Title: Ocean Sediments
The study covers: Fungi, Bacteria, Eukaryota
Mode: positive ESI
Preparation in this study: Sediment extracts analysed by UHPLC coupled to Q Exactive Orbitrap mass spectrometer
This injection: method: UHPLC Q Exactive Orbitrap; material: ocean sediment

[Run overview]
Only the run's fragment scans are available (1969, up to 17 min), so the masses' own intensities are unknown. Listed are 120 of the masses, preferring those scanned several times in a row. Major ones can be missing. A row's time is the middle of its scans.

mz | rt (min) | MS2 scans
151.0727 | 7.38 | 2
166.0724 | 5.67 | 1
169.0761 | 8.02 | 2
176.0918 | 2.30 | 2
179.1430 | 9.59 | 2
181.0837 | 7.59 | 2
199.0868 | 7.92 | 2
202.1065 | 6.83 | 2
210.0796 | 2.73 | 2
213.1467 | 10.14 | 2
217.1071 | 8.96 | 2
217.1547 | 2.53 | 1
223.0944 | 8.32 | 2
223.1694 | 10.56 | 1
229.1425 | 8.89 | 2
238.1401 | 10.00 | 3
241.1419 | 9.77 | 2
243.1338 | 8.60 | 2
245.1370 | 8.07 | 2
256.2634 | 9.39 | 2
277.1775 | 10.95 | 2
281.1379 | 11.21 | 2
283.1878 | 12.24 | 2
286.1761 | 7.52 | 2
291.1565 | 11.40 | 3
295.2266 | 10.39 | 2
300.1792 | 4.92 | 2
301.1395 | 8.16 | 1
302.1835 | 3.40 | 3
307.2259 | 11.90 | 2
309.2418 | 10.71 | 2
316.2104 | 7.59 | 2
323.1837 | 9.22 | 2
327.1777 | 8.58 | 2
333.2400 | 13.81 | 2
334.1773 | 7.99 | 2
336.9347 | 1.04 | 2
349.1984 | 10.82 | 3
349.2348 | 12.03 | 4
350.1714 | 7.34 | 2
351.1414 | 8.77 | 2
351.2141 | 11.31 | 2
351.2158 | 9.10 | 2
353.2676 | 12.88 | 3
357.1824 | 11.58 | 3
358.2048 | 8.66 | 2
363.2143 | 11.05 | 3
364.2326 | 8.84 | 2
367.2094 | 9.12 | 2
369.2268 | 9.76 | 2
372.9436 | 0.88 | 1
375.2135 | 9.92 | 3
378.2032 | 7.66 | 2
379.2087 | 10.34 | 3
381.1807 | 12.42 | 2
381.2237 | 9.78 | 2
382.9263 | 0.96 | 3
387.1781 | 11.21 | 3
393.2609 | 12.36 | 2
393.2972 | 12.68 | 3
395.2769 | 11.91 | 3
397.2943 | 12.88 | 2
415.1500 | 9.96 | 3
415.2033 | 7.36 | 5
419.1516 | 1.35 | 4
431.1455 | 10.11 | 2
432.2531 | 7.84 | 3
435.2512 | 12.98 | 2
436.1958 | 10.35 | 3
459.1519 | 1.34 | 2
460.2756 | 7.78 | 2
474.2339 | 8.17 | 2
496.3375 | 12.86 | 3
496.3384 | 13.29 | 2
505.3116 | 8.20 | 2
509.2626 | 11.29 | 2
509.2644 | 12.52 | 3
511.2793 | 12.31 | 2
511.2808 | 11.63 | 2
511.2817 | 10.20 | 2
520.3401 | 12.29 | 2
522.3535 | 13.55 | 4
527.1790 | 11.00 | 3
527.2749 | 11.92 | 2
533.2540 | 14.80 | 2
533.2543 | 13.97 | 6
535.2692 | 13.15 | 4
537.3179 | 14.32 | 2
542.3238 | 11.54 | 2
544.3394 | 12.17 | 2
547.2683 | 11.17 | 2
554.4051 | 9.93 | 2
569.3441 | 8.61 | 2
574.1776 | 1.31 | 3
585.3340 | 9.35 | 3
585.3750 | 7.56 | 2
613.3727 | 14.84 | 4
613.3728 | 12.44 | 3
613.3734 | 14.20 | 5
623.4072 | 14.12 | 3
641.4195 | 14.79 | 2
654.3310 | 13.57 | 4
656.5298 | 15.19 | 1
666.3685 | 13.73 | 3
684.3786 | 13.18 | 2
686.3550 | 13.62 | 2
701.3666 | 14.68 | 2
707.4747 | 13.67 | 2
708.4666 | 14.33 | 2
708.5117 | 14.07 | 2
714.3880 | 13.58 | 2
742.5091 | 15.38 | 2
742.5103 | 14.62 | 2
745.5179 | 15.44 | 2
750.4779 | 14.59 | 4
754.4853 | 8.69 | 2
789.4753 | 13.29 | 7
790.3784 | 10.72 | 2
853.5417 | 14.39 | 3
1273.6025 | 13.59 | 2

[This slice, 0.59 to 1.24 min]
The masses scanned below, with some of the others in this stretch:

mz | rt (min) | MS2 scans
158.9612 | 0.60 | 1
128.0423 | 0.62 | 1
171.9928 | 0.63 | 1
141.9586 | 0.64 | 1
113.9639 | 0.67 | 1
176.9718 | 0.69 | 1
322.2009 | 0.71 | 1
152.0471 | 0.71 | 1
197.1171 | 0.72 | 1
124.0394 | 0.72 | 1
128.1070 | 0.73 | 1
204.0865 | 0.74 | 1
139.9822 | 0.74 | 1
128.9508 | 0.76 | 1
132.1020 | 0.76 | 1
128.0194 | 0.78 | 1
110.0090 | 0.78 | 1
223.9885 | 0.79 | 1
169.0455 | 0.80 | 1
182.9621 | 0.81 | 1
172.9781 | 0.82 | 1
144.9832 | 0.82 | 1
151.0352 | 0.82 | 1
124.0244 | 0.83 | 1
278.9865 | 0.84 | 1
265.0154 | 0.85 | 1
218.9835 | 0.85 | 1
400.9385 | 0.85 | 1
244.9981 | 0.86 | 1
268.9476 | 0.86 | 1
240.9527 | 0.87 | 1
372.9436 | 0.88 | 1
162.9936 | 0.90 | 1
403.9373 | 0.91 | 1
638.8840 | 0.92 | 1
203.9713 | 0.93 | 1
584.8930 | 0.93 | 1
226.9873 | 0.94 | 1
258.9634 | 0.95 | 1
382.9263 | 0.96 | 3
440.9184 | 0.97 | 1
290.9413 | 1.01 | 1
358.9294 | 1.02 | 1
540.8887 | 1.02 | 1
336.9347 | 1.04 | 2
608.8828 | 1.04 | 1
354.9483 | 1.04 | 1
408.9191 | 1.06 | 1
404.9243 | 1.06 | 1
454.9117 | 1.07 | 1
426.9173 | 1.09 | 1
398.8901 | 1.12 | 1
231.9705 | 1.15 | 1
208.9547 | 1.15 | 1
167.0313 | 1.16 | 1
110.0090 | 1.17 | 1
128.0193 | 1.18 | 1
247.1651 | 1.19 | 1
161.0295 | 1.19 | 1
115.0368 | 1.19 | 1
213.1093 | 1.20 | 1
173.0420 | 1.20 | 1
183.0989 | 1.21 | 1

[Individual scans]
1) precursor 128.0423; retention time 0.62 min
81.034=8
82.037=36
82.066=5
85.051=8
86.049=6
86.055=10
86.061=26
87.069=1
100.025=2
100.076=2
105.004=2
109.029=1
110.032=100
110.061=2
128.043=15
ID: Ion formula C6H7O3+; adduct and structure open. The selected precursor is its M+1 isotope peak.

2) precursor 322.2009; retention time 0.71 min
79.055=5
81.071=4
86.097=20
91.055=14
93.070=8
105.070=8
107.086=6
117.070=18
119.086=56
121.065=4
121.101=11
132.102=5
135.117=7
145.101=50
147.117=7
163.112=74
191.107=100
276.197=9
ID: Putatively CFA-L-isoleucine (C18H27NO4, [M+H]+): CCC1C=C(C(=O)NC(C(=O)O)C(C)CC)C2CCC(=O)C2C1 Could also be CCC1CC2C(=O)CCC2C(C(=O)N=C(C(=O)O)C(C)CC)C1. (Organic acids and derivatives > Carboxylic acids and derivatives).
Assigned peaks: 79.055 = C6H7+ | 81.071 = C6H9+ | 86.097 = C5H12N+ | 91.055 = C7H7+ | 93.070 = C7H9+ | 105.070 = C8H9+ | 107.086 = C8H11+ | 117.070 = C9H9+ | 119.086 = C9H11+ | 121.065 = C8H9O+ | 121.101 = C9H13+ | 132.102 = C6H14NO2+ | 135.117 = C10H15+ | 145.101 = C11H13+ | 147.117 = C11H15+ | 163.112 = C11H15O+ | 191.107 = C12H15O2+ | 276.197 = C17H26NO2+

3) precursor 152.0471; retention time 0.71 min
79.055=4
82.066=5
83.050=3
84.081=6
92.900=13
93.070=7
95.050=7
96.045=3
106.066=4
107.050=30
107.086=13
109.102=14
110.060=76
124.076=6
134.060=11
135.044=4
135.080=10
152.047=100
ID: Fragments with one fitting formula: 107.050 C7H7O+, 95.050 C6H7O+, 84.081 C5H10N+, 79.055 C6H7+. Formula: undetermined. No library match.

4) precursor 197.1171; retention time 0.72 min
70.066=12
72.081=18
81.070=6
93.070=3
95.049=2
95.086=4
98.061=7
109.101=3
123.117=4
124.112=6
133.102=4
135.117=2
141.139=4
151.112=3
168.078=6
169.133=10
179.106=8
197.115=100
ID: Neutral losses: H2O to 179.106, CH2O2 to 151.112, CH2O2 + H2O to 133.102, C2H2O3 to 123.117. Fragments with one fitting formula: 151.112 C10H15O+, 135.117 C10H15+, 133.102 C10H13+, 124.112 C8H14N+, 123.117 C9H15+, 109.101 C8H13+, 95.086 C7H11+, 95.049 C6H7O+, 93.070 C7H9+, 81.070 C6H9+, 72.081 C4H10N+. Formula: undetermined. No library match.

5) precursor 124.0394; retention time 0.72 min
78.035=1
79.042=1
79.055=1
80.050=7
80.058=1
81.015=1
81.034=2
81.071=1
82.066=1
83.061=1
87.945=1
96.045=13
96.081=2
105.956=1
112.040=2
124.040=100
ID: Ion C6H6NO2+, likely [M+H]+ of C6H5NO2; structure open. Estimated probability 0.79. Class: Pyridines and derivatives.
Chance of each structure for C6H5NO2 [M+H]+: 20% nicotinic acid, O=C(O)c1cccnc1 | 5% Isonicotinic acid, O=C(O)c1ccncc1 | 5% 1,4-dihydrofuro[3,4-b]pyrrol-6-one, O=C1OCc2cc[nH]c21 | 70% none of these
Assigned peaks: 78.035 = C5H4N+ | 80.050 = C5H6N+ | 81.034 = C5H5O+ | 96.045 = C5H6NO+ | 124.040 = precursor

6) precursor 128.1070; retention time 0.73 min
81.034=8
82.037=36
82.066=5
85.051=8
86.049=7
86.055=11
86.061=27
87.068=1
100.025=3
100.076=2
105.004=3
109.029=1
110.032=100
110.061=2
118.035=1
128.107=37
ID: Best ion formula, uncertain: C7H14NO+.

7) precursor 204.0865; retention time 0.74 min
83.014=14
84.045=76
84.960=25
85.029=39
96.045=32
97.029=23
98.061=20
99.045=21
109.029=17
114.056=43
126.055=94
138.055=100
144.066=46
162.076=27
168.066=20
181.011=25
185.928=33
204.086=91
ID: Ion formula C8H14NO5+; adduct and structure open. Estimated probability 1.00.
Assigned peaks: 83.014 = C4H3O2+ | 84.045 = C4H6NO+ | 85.029 = C4H5O2+ | 96.045 = C5H6NO+ | 97.029 = C5H5O2+ | 98.061 = C5H8NO+ | 99.045 = C5H7O2+ | 109.029 = C6H5O2+ | 114.056 = C5H8NO2+ | 126.055 = C6H8NO2+ | 138.055 = C7H8NO2+ | 144.066 = C6H10NO3+ | 162.076 = C6H12NO4+ | 168.066 = C8H10NO3+ | 204.086 = precursor

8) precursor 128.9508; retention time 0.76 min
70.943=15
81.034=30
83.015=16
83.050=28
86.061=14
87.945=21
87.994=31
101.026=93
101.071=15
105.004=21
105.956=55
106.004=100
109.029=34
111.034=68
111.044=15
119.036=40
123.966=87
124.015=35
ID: Formula: undetermined. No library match.

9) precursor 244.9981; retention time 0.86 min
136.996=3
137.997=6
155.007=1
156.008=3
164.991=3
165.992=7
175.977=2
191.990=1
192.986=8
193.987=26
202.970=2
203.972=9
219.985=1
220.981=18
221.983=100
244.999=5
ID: Reads as inorganic or metal-containing ion. Estimated probability 0.80.

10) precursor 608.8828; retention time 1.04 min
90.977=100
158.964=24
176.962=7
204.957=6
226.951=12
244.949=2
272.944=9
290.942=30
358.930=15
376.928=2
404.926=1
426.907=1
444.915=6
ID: Reads as inorganic or metal-containing ion. Estimated probability 0.80.

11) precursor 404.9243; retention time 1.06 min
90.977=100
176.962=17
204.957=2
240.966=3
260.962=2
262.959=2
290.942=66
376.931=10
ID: Reads as inorganic or metal-containing ion. Estimated probability 0.80.

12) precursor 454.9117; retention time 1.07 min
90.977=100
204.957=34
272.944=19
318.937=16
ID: Reads as inorganic or metal-containing ion. Estimated probability 0.80.

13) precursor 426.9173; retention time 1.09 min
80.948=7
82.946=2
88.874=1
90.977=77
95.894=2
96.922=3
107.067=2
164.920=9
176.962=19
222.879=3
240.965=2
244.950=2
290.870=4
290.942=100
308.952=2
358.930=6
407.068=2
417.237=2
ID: Reads as inorganic or metal-containing ion. Estimated probability 0.80.

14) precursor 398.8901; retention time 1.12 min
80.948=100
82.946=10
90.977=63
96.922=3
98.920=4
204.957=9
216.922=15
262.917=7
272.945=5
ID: Reads as inorganic or metal-containing ion. Estimated probability 0.80.

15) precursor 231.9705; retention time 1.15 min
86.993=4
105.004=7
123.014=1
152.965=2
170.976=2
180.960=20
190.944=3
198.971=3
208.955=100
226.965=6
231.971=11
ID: Reads as inorganic or metal-containing ion. Estimated probability 0.80.

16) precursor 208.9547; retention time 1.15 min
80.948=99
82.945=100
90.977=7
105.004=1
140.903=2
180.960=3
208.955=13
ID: Reads as inorganic or metal-containing ion. Estimated probability 0.80.

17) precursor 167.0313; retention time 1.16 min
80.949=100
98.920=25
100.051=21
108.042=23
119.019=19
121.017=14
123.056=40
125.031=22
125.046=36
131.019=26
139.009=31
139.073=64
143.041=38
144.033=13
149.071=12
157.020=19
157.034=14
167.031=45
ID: Best ion formula, uncertain: C6H8NaO4+. This ion alone may not settle the call.

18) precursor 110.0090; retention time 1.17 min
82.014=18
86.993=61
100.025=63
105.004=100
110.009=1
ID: Likely magnesium adduct ion: MgC3H4NO2+. Estimated probability 0.96.

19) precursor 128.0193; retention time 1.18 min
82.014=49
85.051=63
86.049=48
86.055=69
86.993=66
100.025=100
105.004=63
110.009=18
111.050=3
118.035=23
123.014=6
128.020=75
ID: Likely magnesium adduct ion: MgC3H6NO3+. Estimated probability 0.73.

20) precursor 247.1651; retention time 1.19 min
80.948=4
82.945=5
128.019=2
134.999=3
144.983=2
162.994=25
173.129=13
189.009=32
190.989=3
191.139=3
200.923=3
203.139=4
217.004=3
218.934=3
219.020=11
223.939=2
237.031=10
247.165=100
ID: Fragments with one fitting formula: 173.129 C8H17N2O2+. Formula: undetermined. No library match.

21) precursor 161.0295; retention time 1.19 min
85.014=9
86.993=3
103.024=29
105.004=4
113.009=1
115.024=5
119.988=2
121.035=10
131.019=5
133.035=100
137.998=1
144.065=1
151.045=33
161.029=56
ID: Likely magnesium adduct ion: MgC4H9O5+. Estimated probability 0.94.

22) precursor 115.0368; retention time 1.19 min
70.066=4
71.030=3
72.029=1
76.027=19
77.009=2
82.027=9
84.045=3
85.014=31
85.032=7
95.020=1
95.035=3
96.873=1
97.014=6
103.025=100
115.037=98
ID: Likely magnesium adduct ion: MgC5H8Na+. Estimated probability 0.73.

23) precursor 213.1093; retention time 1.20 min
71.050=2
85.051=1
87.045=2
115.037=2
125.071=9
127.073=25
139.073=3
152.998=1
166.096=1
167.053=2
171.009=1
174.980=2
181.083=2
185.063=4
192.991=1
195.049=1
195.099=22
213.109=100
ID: Best ion formula, uncertain: C7H13N6O2+. Estimated probability 0.62.
Chance of each structure: 9% 4-[(4,6-diamino-1,3,5-triazin-2-yl)amino]butanoic acid, Nc1nc(N)nc(NCCCC(=O)O)n1 as [M+H]+ | 6% Nc1nc(N)nc(NC(CO)(CO)CO)n1 as [M+H-H2O]+ | 85% none of these
Assigned peaks: 181.083 = C6H9N6O+ | 195.099 = C7H11N6O+ | 213.109 = precursor

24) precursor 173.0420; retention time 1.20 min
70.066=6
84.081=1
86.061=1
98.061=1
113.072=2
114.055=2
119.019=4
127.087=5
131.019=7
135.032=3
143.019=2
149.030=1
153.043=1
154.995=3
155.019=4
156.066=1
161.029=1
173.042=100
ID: Formula: undetermined. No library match.

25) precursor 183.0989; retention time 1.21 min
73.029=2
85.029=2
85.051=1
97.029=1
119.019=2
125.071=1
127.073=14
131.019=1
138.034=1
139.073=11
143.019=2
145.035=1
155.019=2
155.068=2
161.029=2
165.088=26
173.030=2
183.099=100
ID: Neutral losses: H2O to 165.088. Fragments with one fitting formula: 73.029 C3H5O2+. Formula: undetermined. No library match.

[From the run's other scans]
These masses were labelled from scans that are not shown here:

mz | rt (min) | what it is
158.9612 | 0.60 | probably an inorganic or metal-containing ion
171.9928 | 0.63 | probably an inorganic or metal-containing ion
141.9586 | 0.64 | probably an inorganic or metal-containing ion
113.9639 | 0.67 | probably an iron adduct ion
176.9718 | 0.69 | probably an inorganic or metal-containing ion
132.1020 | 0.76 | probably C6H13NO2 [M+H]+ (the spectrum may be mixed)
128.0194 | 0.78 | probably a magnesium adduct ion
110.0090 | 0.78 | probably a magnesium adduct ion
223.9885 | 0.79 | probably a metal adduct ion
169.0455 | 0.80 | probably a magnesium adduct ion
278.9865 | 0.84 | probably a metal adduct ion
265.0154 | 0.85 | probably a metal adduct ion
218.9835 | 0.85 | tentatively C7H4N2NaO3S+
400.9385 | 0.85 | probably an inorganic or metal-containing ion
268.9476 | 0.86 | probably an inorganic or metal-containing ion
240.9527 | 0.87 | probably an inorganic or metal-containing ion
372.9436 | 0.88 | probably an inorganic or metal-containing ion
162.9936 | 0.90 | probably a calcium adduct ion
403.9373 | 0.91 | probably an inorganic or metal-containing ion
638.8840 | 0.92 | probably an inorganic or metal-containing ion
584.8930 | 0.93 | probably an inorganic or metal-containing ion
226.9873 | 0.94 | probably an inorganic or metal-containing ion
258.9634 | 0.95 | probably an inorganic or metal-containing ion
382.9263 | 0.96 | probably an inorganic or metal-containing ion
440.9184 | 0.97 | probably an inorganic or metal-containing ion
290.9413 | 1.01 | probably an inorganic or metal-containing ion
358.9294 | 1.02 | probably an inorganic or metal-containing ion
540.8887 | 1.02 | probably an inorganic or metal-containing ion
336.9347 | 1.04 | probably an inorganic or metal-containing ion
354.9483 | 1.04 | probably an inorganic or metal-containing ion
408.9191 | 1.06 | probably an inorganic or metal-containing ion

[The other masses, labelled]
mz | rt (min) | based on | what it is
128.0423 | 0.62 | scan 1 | perhaps an isotope peak of C6H7O3+
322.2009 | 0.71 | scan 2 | putatively CFA-L-isoleucine or an isomer, C18H27NO4 [M+H]+
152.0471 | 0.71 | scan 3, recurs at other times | unassigned (perhaps background, or a peak's tail)
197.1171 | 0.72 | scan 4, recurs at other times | unassigned (perhaps background, or a peak's tail)
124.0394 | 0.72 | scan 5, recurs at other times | probably C6H5NO2 [M+H]+ (perhaps background, or a peak's tail)
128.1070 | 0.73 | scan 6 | tentatively C7H14NO+
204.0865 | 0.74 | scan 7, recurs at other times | C8H14NO5+ (perhaps background, or a peak's tail)
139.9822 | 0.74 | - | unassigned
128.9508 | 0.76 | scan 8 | unassigned
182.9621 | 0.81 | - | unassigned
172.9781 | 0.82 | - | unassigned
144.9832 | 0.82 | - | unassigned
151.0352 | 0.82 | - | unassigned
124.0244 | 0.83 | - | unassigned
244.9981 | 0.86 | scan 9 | probably an inorganic or metal-containing ion
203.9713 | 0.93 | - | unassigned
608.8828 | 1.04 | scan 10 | probably an inorganic or metal-containing ion
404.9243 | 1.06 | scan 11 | probably an inorganic or metal-containing ion
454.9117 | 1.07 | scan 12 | probably an inorganic or metal-containing ion
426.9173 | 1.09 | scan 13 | probably an inorganic or metal-containing ion
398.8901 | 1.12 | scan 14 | probably an inorganic or metal-containing ion
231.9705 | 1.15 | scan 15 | probably an inorganic or metal-containing ion
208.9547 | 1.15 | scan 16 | probably an inorganic or metal-containing ion
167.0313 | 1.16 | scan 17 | tentatively C6H8NaO4+
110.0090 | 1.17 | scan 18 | probably a magnesium adduct ion
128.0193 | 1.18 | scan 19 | probably a magnesium adduct ion
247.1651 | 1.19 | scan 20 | unassigned
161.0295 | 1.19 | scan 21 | probably a magnesium adduct ion
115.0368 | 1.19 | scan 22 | probably a magnesium adduct ion
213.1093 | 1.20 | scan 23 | tentatively C7H13N6O2+
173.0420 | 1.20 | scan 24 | unassigned
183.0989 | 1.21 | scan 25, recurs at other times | unassigned (perhaps background, or a peak's tail)